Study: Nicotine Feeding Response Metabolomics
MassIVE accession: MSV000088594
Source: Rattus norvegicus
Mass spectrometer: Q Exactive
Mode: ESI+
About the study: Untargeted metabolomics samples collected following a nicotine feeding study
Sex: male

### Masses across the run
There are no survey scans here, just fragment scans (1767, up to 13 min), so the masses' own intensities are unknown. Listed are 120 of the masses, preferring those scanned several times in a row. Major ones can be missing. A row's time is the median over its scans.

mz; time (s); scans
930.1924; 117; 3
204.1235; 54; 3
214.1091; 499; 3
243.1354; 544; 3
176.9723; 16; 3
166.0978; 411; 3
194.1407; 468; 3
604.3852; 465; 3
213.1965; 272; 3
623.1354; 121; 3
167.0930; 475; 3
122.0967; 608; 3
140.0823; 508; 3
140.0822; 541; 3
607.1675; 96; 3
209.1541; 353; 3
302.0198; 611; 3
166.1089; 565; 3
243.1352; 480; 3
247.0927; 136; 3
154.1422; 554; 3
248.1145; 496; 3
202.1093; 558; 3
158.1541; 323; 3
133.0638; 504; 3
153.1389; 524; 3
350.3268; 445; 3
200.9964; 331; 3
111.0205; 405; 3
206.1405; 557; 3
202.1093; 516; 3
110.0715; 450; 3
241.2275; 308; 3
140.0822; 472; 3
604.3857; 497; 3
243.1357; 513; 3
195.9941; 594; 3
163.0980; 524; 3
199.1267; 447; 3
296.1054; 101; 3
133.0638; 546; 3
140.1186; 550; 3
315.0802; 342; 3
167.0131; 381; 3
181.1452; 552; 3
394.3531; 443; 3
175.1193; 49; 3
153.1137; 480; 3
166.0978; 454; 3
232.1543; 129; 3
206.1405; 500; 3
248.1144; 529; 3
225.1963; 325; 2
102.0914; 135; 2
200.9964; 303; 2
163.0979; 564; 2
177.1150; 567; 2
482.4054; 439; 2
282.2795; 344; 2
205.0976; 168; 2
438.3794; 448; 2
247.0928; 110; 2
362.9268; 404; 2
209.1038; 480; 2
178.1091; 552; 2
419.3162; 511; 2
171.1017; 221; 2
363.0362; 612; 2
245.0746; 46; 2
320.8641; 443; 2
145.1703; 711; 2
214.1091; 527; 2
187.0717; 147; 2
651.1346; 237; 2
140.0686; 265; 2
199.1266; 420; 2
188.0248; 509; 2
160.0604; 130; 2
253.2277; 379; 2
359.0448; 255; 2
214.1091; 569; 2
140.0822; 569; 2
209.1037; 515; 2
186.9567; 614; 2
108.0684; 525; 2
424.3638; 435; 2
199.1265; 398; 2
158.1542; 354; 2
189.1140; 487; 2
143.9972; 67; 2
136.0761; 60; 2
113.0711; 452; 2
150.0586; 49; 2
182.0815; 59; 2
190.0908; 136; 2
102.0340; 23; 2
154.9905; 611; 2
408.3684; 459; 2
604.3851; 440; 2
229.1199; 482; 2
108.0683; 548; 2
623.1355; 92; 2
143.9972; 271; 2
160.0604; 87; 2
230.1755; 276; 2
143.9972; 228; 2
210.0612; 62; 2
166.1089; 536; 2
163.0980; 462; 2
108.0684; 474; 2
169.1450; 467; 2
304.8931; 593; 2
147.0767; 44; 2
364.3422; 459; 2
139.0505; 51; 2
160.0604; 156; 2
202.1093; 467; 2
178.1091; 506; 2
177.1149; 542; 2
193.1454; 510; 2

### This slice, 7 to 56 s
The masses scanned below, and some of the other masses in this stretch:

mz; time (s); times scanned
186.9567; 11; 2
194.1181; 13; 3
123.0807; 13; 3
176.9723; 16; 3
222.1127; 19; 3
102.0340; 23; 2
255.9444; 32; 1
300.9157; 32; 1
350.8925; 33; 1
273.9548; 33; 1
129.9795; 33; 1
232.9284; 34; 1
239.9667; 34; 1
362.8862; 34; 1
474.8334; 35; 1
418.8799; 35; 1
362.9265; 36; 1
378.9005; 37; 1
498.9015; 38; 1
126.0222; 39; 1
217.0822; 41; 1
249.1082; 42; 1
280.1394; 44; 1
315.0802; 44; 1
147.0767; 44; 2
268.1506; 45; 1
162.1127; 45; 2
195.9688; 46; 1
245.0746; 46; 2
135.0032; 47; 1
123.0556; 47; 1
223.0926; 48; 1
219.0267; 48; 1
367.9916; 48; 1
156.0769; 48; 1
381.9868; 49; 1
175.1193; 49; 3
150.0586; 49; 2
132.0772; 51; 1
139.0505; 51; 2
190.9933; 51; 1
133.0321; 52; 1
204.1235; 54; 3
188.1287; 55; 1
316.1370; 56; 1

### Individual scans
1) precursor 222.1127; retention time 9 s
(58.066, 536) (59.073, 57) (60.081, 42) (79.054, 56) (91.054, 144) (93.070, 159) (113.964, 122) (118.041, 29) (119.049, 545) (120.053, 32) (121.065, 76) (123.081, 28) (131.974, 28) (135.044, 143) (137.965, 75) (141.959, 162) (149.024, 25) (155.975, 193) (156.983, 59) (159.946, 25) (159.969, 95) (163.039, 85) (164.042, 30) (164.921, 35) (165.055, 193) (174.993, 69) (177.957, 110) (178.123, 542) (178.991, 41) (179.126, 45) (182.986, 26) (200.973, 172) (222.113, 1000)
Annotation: Ion formula C12H16NO3+; adduct and structure open.
Peaks: 222.113 precursor | 178.123 C11H16NO+ (CO2 lost) | 165.055 C9H9O3+ (C3H7N lost) | 163.039 C9H7O3+ (C3H9N lost) | 149.024 C8H5O3+ (C4H11N lost) | 135.044 C8H7O2+ (C4H9NO lost) | 123.081 C8H11O+ (C4H5NO2 lost) | 121.065 C8H9O+ | 119.049 C8H7O+ | 93.070 C7H9+ | 91.054 C7H7+ | 79.054 C6H7+ | 60.081 C3H10N+ | 58.066 C3H8N+

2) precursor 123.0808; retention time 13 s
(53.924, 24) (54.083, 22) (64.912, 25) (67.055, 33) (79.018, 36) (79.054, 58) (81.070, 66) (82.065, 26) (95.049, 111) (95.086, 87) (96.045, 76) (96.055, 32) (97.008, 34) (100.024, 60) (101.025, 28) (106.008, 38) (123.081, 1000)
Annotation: Ion formula C8H11O+; adduct and structure open.
Peaks: 123.081 precursor | 95.086 C7H11+ (CO lost) | 95.049 C6H7O+ (C2H4 lost) | 81.070 C6H9+ (C2H2O lost) | 79.054 C6H7+ (C2H4O lost) | 79.018 C5H3O+ (C3H8 lost) | 67.055 C5H7+ (C3H4O lost)
Candidates for C8H10O [M+H]+, with the chance of each: 6-methylbicyclo[3.1.0]hex-2-ene-3-carbaldehyde, CC1C2C=C(C=O)CC12 (16%) | 2-oxabicyclo[3.2.2]nona-3,6-diene, C1=CC2C=CC(CC2)O1 (4%) | cyclohepta-1,6-diene-1-carbaldehyde, O=CC1=CCCCC=C1 (3%) | none of these (77%)

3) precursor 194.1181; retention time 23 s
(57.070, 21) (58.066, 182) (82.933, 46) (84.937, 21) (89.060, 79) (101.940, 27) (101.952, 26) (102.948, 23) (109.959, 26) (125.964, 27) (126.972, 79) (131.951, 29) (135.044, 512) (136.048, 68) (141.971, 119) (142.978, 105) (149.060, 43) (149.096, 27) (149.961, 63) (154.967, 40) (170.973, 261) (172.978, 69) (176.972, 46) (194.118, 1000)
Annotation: Ion formula C11H16NO2+; adduct and structure open.
Peaks: 194.118 precursor | 149.096 C10H13O+ (CH3NO lost) | 149.060 C9H9O2+ (C2H7N lost) | 135.044 C8H7O2+ (C3H9N lost) | 58.066 C3H8N+ | 57.070 C4H9+
Candidates, with the chance of each: 4-[2-(methylamino)propyl]benzoic acid, CNC(C)Cc1ccc(C(=O)O)cc1 as [M+H]+ (6%) | 3,4-Methylenedioxy-N-methylamphetamine (MDMA), CNC(C)Cc1ccc2c(c1)OCO2 as [M+H]+ (6%) | (4-carboxyphenyl)methyl-trimethylazanium, C[N+](C)(C)Cc1ccc(C(=O)O)cc1 as [M]+ (5%) | none of these (83%)

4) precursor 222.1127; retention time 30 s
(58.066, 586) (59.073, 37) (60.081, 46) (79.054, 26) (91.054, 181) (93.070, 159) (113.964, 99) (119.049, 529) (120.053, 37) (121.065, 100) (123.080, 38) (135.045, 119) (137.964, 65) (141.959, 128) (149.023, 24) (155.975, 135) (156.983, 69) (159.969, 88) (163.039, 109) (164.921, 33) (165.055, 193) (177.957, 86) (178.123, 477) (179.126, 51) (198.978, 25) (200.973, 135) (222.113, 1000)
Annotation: Ion formula C12H16NO3+; adduct and structure open.
Peaks: 222.113 precursor | 178.123 C11H16NO+ (CO2 lost) | 165.055 C9H9O3+ (C3H7N lost) | 163.039 C9H7O3+ (C3H9N lost) | 149.023 C8H5O3+ (C4H11N lost) | 135.045 C8H7O2+ (C4H9NO lost) | 123.080 C8H11O+ (C4H5NO2 lost) | 121.065 C8H9O+ | 119.049 C8H7O+ | 93.070 C7H9+ | 91.054 C7H7+ | 79.054 C6H7+ | 60.081 C3H10N+ | 58.066 C3H8N+

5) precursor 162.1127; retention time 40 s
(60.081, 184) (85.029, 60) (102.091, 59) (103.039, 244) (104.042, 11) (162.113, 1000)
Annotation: Ion formula C7H16NO3+; adduct and structure open.
Peaks: 162.113 precursor | 103.039 C4H7O3+ (C3H9N lost) | 102.091 C5H12NO+ (C2H4O2 lost) | 85.029 C4H5O2+ | 60.081 C3H10N+

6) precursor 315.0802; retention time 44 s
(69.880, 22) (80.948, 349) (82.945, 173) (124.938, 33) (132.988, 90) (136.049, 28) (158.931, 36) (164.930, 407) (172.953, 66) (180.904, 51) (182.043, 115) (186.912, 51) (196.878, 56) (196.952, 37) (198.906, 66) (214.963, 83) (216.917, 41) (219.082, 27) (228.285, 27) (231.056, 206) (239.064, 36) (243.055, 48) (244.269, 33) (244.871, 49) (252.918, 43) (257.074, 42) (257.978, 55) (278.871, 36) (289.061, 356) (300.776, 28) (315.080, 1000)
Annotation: Ion formula probably C10H16N2NaO8+.

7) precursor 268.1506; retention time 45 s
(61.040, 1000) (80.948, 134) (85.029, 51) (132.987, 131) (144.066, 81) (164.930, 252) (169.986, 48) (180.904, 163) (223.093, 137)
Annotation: Precursor loses C2H7N to 223.093. Low-mass fragments fit 144.066 C6H10NO3+, 85.029 C4H5O2+.

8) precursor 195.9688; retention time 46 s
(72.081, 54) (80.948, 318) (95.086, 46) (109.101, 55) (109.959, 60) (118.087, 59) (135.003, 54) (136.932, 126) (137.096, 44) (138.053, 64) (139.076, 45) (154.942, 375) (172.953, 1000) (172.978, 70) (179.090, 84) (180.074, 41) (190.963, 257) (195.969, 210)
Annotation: Likely inorganic or metal-containing ion.

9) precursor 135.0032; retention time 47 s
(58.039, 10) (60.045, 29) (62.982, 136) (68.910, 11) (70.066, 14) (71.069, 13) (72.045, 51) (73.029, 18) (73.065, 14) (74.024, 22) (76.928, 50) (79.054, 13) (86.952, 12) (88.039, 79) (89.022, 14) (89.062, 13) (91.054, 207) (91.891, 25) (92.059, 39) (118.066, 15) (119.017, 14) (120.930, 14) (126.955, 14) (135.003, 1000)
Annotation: No confident match or formula.

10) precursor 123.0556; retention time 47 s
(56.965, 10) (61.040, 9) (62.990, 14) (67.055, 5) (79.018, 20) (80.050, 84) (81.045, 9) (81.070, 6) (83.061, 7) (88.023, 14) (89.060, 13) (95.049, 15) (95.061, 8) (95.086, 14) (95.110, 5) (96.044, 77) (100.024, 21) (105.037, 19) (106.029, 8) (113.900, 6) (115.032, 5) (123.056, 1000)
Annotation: [M+H]+ of C6H6N2O; best candidate, uncertain: Nicotinamide, NC(=O)c1cccnc1. Likely class: Pyridines and derivatives.
Peaks: 123.056 precursor | 106.029 C6H4NO+ (NH3 lost) | 96.044 C5H6NO+ (HCN lost) | 95.061 C5H7N2+ (CO lost) | 81.045 C4H5N2+ (C2H2O lost) | 80.050 C5H6N+ (HNCO lost) | 79.018 C5H3O+ (CH4N2 lost) | 67.055 C5H7+ (CN2O lost)
Candidates for C6H6N2O [M+H]+, with the chance of each: Nicotinamide, NC(=O)c1cccnc1 (63%) | Isonicotinamide, NC(=O)c1ccncc1 (8%) | none of these (29%)

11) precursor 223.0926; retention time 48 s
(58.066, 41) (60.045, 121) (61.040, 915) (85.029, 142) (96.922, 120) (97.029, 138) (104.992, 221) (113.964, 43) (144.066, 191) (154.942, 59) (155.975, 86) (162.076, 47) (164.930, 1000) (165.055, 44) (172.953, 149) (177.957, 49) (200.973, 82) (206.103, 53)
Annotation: Likely formula C7H14N2O6 ([M+H]+, ion C7H15N2O6+). Likely class: Organooxygen compounds.
Peaks: 162.076 C6H12NO4+ (CH3NO2 lost) | 144.066 C6H10NO3+ (CH5NO3 lost) | 97.029 C5H5O2+ | 85.029 C4H5O2+ | 60.045 C2H6NO+ | 58.066 C3H8N+
Candidates for C7H14N2O6 [M+H]+, with the chance of each: NC(=O)NC1OC(CO)C(O)C(O)C1O (44%) | none of these (56%)

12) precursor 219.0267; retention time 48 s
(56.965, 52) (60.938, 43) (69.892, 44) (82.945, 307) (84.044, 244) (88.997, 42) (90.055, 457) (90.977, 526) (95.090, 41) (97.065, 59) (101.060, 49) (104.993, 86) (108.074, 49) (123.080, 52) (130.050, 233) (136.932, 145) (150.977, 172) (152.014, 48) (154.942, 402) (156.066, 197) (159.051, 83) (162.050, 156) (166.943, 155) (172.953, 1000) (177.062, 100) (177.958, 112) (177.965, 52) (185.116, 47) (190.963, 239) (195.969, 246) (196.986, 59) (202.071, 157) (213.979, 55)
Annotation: Likely inorganic or metal-containing ion.

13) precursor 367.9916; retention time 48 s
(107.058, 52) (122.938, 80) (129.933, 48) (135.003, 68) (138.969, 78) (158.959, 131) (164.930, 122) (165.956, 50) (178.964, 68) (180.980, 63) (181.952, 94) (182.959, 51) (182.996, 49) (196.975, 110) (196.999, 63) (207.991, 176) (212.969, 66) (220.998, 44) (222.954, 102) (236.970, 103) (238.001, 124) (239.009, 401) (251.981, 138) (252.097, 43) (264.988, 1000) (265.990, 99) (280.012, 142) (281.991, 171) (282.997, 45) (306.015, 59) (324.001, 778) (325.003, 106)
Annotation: Likely metal adduct ion.

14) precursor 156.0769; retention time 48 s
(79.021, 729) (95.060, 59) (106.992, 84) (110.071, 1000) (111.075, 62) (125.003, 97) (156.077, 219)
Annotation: Likely histidine, NC(Cc1c[nH]cn1)C(=O)O (C6H9N3O2, [M+H]+). Likely class: Carboxylic acids and derivatives. A better scan would help confirm this.
Peaks: 156.077 precursor | 110.071 C5H8N3+ histidine immonium | 95.060 C5H7N2+ (CH3NO2 lost)
Candidates for C6H9N3O2 [M+H]+, with the chance of each: histidine, NC(Cc1c[nH]cn1)C(=O)O (88%) | none of these (12%)

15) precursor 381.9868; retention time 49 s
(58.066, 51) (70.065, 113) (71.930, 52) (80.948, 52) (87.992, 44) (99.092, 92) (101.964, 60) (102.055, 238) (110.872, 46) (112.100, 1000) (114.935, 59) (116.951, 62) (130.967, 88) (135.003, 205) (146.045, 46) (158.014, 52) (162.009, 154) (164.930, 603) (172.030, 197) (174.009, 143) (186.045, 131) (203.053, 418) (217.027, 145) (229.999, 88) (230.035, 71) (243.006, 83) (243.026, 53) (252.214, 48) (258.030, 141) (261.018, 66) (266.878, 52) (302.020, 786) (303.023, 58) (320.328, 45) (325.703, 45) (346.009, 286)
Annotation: Precursor loses HPO3 to 302.020. Low-mass fragments fit 102.055 C4H8NO2+, 99.092 C5H11N2+, 70.065 C4H8N+, 58.066 C3H8N+.

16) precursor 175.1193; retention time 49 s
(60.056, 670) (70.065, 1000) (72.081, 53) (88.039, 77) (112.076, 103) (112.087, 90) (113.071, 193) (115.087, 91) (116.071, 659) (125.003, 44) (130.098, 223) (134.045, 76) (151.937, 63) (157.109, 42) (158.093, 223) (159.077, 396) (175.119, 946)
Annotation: Level 3: C6H14N4O2 | [M+H]+ | Arginine or isomer | N=C(N)NCCCC(N)C(=O)O.
Peaks: 175.119 precursor | 158.093 C6H12N3O2+ (NH3 lost) | 157.109 C6H13N4O+ (H2O lost) | 130.098 C5H12N3O+ (CH3NO lost) | 116.071 C5H10NO2+ (CH5N3 lost) | 115.087 C5H11N2O+ (CH4N2O lost) | 113.071 C5H9N2O+ (CH6N2O lost) | 112.087 C5H10N3+ (CH5NO2 lost) | 72.081 C4H10N+ | 70.065 C4H8N+

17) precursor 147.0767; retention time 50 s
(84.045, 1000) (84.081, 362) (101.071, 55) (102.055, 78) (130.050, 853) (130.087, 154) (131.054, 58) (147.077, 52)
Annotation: [M+H]+, C5H10N2O3, N=C(O)CCC(N)C(=O)O, Glutamine [level 2].
Peaks: 147.077 precursor | 130.050 C5H8NO3+ (NH3 lost) | 102.055 C4H8NO2+ (CH3NO lost) | 101.071 C4H9N2O+ (CH2O2 lost) | 84.045 C4H6NO+ (CH5NO2 lost)

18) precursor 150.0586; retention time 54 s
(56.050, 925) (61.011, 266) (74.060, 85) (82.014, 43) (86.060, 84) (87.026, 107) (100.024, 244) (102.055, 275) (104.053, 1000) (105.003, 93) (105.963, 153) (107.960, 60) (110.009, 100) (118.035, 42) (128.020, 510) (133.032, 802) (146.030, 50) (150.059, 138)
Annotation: Level 3: C5H11NO2S | [M+H]+ | Methionine or isomer | CSCCC(N)C(=O)O. Compound class: Organic acids and derivatives > Carboxylic acids and derivatives.
Peaks: 150.059 precursor | 133.032 C5H9O2S+ (NH3 lost) | 104.053 C4H10NS+ (CH2O2 lost) | 102.055 C4H8NO2+ (CH4S lost) | 87.026 C4H7S+ (CH5NO2 lost) | 74.060 C3H8NO+ (C2H4OS lost) | 61.011 C2H5S+ (C3H7NO2 lost) | 56.050 C3H6N+ (C2H6O2S lost)

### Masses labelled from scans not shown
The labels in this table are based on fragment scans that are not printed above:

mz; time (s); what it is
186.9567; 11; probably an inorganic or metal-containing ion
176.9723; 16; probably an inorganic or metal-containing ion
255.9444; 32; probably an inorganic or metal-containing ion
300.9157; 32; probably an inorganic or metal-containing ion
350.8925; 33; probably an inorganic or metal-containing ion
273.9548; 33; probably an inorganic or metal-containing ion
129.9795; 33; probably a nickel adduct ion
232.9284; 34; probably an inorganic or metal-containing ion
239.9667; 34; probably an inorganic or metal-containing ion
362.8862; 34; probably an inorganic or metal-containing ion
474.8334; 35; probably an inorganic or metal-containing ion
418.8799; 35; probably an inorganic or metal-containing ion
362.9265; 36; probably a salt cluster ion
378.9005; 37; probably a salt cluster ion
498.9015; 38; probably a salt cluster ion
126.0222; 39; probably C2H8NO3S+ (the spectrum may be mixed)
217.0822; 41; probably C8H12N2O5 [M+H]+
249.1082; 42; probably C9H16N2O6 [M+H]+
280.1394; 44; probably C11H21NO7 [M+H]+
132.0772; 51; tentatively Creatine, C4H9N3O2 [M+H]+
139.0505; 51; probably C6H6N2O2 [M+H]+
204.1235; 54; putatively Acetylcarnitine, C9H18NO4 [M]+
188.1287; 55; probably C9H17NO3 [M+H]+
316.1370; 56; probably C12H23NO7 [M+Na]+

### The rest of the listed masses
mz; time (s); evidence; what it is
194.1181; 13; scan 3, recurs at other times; C11H16NO2+ (perhaps background, or a peak's tail)
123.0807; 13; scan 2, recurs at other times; C8H11O+ (perhaps background, or a peak's tail)
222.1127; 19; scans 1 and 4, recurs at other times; C12H16NO3+ (perhaps background, or a peak's tail)
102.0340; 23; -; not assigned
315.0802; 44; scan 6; tentatively C10H16N2NaO8+
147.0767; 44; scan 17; putatively Glutamine, C5H10N2O3 [M+H]+
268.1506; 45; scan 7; not assigned
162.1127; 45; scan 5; C7H16NO3+
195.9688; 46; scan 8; probably an inorganic or metal-containing ion
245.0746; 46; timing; probably [M+Na]+ of the molecule that gives 223.0926 (C7H14N2O6)
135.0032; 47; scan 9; not assigned
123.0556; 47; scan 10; tentatively Nicotinamide, C6H6N2O [M+H]+
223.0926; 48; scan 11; probably C7H14N2O6 [M+H]+
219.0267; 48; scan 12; probably an inorganic or metal-containing ion
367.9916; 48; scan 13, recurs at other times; probably a metal adduct ion (perhaps background, or a peak's tail)
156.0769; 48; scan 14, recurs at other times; likely histidine, C6H9N3O2 [M+H]+ (perhaps background, or a peak's tail)
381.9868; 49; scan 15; not assigned
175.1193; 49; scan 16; tentatively Arginine or an isomer, C6H14N4O2 [M+H]+
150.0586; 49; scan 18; tentatively Methionine or an isomer, C5H11NO2S [M+H]+
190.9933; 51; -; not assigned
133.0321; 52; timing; probably [M+H-NH3]+ of the molecule that gives 150.0586 (tentatively Methionine or an isomer)

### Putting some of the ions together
- At 48 s, 2 masses probably come from one molecule, C7H14N2O6: 223.0926 [M+H]+ and 245.0746 [M+Na]+.
- At 49 s, 2 masses probably come from one molecule, tentatively Methionine or an isomer (C5H11NO2S): 150.0586 [M+H]+ and 133.0321 [M+H-NH3]+.